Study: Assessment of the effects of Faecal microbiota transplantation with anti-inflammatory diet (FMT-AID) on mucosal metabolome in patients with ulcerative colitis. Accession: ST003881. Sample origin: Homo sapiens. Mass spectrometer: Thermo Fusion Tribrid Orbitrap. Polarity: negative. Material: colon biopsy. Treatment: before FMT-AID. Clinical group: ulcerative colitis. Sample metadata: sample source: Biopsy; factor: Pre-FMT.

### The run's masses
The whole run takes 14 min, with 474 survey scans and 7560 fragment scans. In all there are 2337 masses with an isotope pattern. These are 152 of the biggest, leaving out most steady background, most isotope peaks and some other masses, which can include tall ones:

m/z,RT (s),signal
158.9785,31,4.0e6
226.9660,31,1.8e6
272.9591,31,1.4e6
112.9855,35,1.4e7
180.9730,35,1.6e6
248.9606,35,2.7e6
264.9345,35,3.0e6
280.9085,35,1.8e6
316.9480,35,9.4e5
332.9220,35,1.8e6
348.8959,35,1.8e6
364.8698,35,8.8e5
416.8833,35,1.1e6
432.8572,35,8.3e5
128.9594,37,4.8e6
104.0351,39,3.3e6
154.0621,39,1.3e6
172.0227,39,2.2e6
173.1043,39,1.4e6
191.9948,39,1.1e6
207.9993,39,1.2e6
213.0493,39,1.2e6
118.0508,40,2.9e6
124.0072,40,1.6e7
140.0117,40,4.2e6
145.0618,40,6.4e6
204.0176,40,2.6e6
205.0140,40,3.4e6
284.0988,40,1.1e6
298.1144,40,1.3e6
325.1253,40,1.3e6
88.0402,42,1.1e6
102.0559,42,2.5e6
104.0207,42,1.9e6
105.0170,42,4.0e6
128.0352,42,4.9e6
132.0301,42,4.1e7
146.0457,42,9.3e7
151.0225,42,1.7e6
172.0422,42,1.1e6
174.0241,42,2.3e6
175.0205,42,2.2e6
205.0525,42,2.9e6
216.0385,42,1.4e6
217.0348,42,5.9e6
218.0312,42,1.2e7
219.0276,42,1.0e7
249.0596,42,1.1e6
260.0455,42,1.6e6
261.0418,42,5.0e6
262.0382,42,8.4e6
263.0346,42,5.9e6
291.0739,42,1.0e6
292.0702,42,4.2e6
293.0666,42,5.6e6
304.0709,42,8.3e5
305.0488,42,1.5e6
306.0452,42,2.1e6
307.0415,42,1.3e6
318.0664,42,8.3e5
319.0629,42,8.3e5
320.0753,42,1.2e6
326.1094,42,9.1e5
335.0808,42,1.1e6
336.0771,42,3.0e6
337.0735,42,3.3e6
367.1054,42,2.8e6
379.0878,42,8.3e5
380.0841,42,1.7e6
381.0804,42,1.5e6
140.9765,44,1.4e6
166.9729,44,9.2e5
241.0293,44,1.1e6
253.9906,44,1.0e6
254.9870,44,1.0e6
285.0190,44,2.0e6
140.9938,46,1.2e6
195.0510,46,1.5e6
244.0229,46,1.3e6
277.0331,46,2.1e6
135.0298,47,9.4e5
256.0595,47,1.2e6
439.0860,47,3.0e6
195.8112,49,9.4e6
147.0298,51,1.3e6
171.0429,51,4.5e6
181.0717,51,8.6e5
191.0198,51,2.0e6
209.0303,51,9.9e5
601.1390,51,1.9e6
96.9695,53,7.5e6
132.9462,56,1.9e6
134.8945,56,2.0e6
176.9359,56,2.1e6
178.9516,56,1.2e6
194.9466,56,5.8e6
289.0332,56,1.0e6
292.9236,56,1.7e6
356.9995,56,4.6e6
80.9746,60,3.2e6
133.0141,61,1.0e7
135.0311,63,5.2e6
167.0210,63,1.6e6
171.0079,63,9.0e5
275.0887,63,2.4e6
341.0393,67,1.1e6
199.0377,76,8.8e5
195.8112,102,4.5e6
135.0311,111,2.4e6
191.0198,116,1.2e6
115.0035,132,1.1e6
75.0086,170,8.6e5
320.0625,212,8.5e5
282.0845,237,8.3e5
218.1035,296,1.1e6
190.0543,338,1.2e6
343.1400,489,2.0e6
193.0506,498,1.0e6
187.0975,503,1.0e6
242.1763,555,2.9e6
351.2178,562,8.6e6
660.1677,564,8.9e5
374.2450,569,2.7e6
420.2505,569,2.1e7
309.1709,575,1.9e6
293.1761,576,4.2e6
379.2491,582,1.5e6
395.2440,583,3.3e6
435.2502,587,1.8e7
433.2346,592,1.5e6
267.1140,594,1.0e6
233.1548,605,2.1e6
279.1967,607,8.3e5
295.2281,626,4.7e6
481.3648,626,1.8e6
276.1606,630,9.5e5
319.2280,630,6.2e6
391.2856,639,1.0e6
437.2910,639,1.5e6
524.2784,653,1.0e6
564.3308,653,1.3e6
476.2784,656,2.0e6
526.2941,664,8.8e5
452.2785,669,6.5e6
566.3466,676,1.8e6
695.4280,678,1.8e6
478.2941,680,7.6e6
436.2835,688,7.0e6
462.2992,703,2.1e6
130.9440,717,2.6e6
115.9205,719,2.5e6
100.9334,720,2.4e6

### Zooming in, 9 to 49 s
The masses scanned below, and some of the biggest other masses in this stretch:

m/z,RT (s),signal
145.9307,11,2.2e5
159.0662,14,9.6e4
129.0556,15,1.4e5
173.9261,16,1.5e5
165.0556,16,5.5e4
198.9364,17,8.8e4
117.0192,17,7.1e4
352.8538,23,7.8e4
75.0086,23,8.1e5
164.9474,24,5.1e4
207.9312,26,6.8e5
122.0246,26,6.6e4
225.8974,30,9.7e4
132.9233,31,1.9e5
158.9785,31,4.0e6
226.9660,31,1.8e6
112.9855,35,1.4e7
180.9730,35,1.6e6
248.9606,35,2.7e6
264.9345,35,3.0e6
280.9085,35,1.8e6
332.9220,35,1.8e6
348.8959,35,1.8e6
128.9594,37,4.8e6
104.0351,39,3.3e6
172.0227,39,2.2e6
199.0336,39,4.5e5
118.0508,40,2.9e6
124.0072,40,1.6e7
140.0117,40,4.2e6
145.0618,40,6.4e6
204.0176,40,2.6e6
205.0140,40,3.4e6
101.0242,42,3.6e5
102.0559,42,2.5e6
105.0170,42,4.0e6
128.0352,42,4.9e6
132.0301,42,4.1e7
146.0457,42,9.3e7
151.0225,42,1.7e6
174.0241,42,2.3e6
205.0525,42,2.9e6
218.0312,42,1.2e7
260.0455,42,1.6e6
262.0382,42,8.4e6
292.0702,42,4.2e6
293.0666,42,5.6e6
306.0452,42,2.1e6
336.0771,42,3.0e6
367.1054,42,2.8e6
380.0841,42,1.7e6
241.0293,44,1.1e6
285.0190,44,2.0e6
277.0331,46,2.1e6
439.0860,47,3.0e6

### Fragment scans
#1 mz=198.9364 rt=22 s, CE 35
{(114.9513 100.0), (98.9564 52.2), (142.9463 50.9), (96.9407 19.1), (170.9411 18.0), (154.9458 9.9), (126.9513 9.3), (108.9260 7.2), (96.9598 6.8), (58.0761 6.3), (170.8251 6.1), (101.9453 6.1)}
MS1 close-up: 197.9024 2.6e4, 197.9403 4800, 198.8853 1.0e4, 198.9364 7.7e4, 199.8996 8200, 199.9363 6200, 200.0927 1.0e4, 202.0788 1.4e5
Reads as inorganic or metal-containing ion. (p = 0.80)

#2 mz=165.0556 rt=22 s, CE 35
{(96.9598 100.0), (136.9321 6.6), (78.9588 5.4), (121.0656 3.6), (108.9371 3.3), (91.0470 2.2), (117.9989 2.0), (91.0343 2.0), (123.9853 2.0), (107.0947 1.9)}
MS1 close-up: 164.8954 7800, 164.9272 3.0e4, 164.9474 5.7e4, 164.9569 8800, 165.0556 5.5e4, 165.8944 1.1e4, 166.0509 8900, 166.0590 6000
The ion is C9H9O3-. Some main peaks are unassigned, so the spectrum may be mixed. The spectrum may be mixed.

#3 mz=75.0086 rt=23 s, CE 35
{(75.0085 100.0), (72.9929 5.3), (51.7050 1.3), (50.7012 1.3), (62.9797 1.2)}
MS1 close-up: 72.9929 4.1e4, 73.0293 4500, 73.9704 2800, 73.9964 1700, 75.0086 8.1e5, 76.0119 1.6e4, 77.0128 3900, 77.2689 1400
The ion is C2H3O3-. This scan alone may not settle the call.

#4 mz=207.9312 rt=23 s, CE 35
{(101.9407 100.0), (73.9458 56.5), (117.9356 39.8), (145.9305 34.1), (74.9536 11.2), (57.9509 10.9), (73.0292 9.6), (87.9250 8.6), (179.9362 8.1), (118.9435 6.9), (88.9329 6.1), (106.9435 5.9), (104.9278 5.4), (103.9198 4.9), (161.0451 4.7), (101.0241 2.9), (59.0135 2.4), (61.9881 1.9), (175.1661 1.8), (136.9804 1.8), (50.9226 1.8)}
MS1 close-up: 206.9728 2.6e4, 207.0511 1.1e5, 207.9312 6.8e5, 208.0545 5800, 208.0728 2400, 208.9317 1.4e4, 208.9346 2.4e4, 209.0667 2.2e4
Reads as inorganic or metal-containing ion. (p = 0.80)

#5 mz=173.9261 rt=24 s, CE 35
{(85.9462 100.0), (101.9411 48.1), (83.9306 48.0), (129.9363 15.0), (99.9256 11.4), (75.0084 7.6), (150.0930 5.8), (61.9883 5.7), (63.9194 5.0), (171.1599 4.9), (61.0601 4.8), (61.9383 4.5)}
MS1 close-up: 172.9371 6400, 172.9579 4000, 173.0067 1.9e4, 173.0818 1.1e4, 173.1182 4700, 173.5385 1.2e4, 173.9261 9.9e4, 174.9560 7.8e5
Reads as inorganic or metal-containing ion. (p = 0.80)

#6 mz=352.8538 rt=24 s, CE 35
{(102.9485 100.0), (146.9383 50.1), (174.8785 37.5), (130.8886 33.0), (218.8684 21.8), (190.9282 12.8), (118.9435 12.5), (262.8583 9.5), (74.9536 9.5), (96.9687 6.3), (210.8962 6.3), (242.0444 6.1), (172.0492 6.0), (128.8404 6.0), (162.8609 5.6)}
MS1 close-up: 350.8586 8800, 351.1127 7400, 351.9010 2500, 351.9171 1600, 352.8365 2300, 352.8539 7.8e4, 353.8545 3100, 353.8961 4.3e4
Reads as inorganic or metal-containing ion. (p = 0.80)

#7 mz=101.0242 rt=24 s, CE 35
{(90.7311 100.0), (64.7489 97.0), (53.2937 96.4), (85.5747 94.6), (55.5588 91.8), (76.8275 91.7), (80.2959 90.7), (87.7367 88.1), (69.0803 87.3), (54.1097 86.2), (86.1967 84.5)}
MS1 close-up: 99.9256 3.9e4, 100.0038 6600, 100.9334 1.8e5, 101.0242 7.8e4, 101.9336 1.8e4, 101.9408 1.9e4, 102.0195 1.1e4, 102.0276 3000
The ion is C4H5O3-. Possibly formed in the source. Some main peaks are unassigned, so the spectrum may be mixed. The spectrum may be mixed.

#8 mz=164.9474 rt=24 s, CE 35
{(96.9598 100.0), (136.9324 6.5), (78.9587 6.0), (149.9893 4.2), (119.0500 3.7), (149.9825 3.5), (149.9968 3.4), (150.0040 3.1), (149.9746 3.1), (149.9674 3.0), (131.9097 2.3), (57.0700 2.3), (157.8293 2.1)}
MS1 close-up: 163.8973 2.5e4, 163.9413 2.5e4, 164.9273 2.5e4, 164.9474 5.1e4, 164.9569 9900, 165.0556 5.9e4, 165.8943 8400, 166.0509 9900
Reads as inorganic or metal-containing ion. (p = 0.80) The spectrum may be mixed.

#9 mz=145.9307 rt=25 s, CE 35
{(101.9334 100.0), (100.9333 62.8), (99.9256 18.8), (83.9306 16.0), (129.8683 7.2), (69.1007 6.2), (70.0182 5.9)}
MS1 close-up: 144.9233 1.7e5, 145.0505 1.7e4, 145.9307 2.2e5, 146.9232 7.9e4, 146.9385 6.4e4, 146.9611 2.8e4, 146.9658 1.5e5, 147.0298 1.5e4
Reads as inorganic or metal-containing ion. (p = 0.80)

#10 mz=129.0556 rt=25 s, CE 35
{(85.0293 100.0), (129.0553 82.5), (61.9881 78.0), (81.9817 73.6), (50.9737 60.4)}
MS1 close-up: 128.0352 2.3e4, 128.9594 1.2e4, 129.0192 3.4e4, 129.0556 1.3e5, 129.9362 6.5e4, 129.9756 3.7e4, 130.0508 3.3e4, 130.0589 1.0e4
Tentative composition C6H9O3-. Some main peaks are unassigned, so the spectrum may be mixed.

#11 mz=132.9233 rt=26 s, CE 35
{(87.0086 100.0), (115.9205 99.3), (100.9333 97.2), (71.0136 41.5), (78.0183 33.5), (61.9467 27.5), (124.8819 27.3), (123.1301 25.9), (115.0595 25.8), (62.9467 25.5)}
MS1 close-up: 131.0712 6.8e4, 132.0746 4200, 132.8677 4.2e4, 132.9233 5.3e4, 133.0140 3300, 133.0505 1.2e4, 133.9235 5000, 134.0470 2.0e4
Reads as inorganic or metal-containing ion. This scan alone may not settle the call. (p = 0.78) The spectrum may be mixed.

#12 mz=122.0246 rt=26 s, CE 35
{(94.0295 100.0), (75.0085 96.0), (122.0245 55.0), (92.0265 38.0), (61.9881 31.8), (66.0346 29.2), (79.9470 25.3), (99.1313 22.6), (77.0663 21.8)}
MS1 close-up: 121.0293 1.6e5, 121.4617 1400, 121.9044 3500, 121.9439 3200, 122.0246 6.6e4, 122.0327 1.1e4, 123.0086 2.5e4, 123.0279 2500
Tentative composition C6H4NO2-.

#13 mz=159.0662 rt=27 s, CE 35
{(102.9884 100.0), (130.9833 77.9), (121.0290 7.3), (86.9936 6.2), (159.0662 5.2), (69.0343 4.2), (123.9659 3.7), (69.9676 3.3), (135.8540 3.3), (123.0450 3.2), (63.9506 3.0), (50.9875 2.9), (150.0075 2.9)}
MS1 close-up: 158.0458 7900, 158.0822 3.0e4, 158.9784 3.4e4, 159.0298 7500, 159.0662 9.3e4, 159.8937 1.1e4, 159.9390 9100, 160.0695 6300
Tentative composition C7H11O4-. This scan alone may not settle the call. Some main peaks are unassigned, so the spectrum may be mixed.

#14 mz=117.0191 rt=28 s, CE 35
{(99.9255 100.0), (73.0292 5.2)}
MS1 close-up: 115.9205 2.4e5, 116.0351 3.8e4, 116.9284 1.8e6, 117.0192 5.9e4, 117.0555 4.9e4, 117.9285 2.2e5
The ion is C4H5O4-. Some main peaks are unassigned, so the spectrum may be mixed. The spectrum may be mixed.

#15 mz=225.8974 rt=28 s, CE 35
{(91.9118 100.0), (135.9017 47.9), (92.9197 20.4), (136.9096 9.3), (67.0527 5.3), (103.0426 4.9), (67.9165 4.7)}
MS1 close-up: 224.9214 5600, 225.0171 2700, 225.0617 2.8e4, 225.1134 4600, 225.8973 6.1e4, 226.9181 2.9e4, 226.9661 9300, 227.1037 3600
Reads as inorganic or metal-containing ion. (p = 0.80)

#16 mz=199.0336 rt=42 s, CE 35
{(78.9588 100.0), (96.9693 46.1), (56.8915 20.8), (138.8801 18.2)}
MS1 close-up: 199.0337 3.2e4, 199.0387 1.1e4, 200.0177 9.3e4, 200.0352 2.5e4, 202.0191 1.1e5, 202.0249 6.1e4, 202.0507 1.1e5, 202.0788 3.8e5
Reads as inorganic or metal-containing ion. (p = 0.65)

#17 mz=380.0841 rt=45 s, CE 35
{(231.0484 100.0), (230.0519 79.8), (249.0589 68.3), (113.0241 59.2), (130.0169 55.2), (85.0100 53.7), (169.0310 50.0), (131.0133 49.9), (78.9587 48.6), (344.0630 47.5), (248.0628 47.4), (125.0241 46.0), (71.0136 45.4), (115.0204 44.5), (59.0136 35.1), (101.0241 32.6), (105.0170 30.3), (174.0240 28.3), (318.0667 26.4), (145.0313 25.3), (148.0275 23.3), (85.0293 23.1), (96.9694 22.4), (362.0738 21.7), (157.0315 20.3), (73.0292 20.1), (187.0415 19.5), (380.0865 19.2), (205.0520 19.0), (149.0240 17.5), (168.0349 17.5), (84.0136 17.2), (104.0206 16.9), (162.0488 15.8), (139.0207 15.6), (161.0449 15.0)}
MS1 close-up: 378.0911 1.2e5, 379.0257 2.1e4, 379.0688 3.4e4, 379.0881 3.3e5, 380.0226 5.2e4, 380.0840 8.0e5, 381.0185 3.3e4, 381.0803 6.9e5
Ranked ion formulas (unconfirmed): C16H19N3O4PS- 0.24. Precursor loses H2O to 362.0738, 2 H2O to 344.0630.

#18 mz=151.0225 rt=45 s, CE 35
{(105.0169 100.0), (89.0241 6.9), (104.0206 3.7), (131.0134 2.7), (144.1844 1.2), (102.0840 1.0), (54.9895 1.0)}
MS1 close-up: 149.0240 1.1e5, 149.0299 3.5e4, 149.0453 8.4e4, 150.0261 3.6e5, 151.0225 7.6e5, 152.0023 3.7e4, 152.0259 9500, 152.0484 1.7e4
Precursor loses CH2O2 to 105.0169.

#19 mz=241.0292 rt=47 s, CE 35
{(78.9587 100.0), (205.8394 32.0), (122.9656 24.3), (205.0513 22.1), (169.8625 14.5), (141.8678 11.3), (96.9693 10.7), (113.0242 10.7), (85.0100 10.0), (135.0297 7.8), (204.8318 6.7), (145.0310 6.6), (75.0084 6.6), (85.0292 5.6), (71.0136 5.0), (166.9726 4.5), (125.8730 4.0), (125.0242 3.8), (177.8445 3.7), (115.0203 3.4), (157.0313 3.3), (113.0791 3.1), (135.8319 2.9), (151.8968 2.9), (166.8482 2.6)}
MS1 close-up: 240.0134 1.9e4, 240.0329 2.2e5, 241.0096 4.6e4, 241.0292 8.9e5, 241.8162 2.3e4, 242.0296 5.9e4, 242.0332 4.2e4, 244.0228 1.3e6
Reads as inorganic or metal-containing ion. (p = 0.80)

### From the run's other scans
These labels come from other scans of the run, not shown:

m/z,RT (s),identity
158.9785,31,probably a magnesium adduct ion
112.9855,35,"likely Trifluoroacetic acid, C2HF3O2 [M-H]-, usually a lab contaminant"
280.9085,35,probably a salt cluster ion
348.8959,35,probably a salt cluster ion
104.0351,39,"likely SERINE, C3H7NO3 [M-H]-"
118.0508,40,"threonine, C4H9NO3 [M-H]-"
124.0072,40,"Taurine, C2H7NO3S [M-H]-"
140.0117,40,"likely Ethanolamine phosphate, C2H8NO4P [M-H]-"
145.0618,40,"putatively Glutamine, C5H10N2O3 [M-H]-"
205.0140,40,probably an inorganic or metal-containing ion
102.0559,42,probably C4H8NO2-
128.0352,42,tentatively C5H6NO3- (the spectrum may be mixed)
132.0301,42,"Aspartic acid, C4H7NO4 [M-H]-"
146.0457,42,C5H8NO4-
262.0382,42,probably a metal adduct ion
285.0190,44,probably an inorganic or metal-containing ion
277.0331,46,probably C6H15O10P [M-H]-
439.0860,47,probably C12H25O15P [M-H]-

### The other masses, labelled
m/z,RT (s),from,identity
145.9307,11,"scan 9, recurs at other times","probably an inorganic or metal-containing ion (perhaps background, or a peak's tail)"
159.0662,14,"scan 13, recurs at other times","tentatively C7H11O4- (the spectrum may be mixed) (perhaps background, or a peak's tail)"
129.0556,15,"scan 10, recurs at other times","tentatively C6H9O3- (the spectrum may be mixed) (perhaps background, or a peak's tail)"
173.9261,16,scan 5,probably an inorganic or metal-containing ion
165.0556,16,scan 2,probably C9H9O3- (the spectrum may be mixed)
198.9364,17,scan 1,probably an inorganic or metal-containing ion
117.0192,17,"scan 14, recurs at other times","probably C4H5O4- (the spectrum may be mixed) (perhaps background, or a peak's tail)"
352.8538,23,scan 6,probably an inorganic or metal-containing ion
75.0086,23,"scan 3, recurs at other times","probably C2H3O3- (perhaps background, or a peak's tail)"
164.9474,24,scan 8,probably an inorganic or metal-containing ion
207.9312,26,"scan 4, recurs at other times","probably an inorganic or metal-containing ion (perhaps background, or a peak's tail)"
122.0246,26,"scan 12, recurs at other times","tentatively C6H4NO2- (perhaps background, or a peak's tail)"
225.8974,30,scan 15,probably an inorganic or metal-containing ion
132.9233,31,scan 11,probably an inorganic or metal-containing ion
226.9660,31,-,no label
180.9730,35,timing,"probably [M-H+HCOONa]- of the molecule that gives 112.9855 (likely Trifluoroacetic acid), usually a lab contaminant"
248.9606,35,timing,"probably [2M+Na-2H]- of the molecule that gives 112.9855 (likely Trifluoroacetic acid), usually a lab contaminant"
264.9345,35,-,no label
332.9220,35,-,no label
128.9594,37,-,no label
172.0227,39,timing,probably [M-H+HCOONa]- of the molecule that gives 104.0351 (likely SERINE)
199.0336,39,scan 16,probably an inorganic or metal-containing ion
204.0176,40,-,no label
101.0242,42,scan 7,probably C4H5O3- (the spectrum may be mixed)
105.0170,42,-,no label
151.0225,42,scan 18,no label
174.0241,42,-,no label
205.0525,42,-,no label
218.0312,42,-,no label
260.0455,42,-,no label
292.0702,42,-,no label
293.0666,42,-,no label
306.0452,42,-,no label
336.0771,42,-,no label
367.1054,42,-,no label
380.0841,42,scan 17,no label
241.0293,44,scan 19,probably an inorganic or metal-containing ion

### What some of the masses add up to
- At 35 s, 3 masses probably come from one molecule, likely Trifluoroacetic acid (C2HF3O2), usually a lab contaminant: 112.9855 [M-H]-, 180.9730 [M-H+HCOONa]- and 248.9606 [2M+Na-2H]-.
- At 39 s, 2 masses probably come from one molecule, likely SERINE (C3H7NO3): 104.0351 [M-H]- and 172.0227 [M-H+HCOONa]-.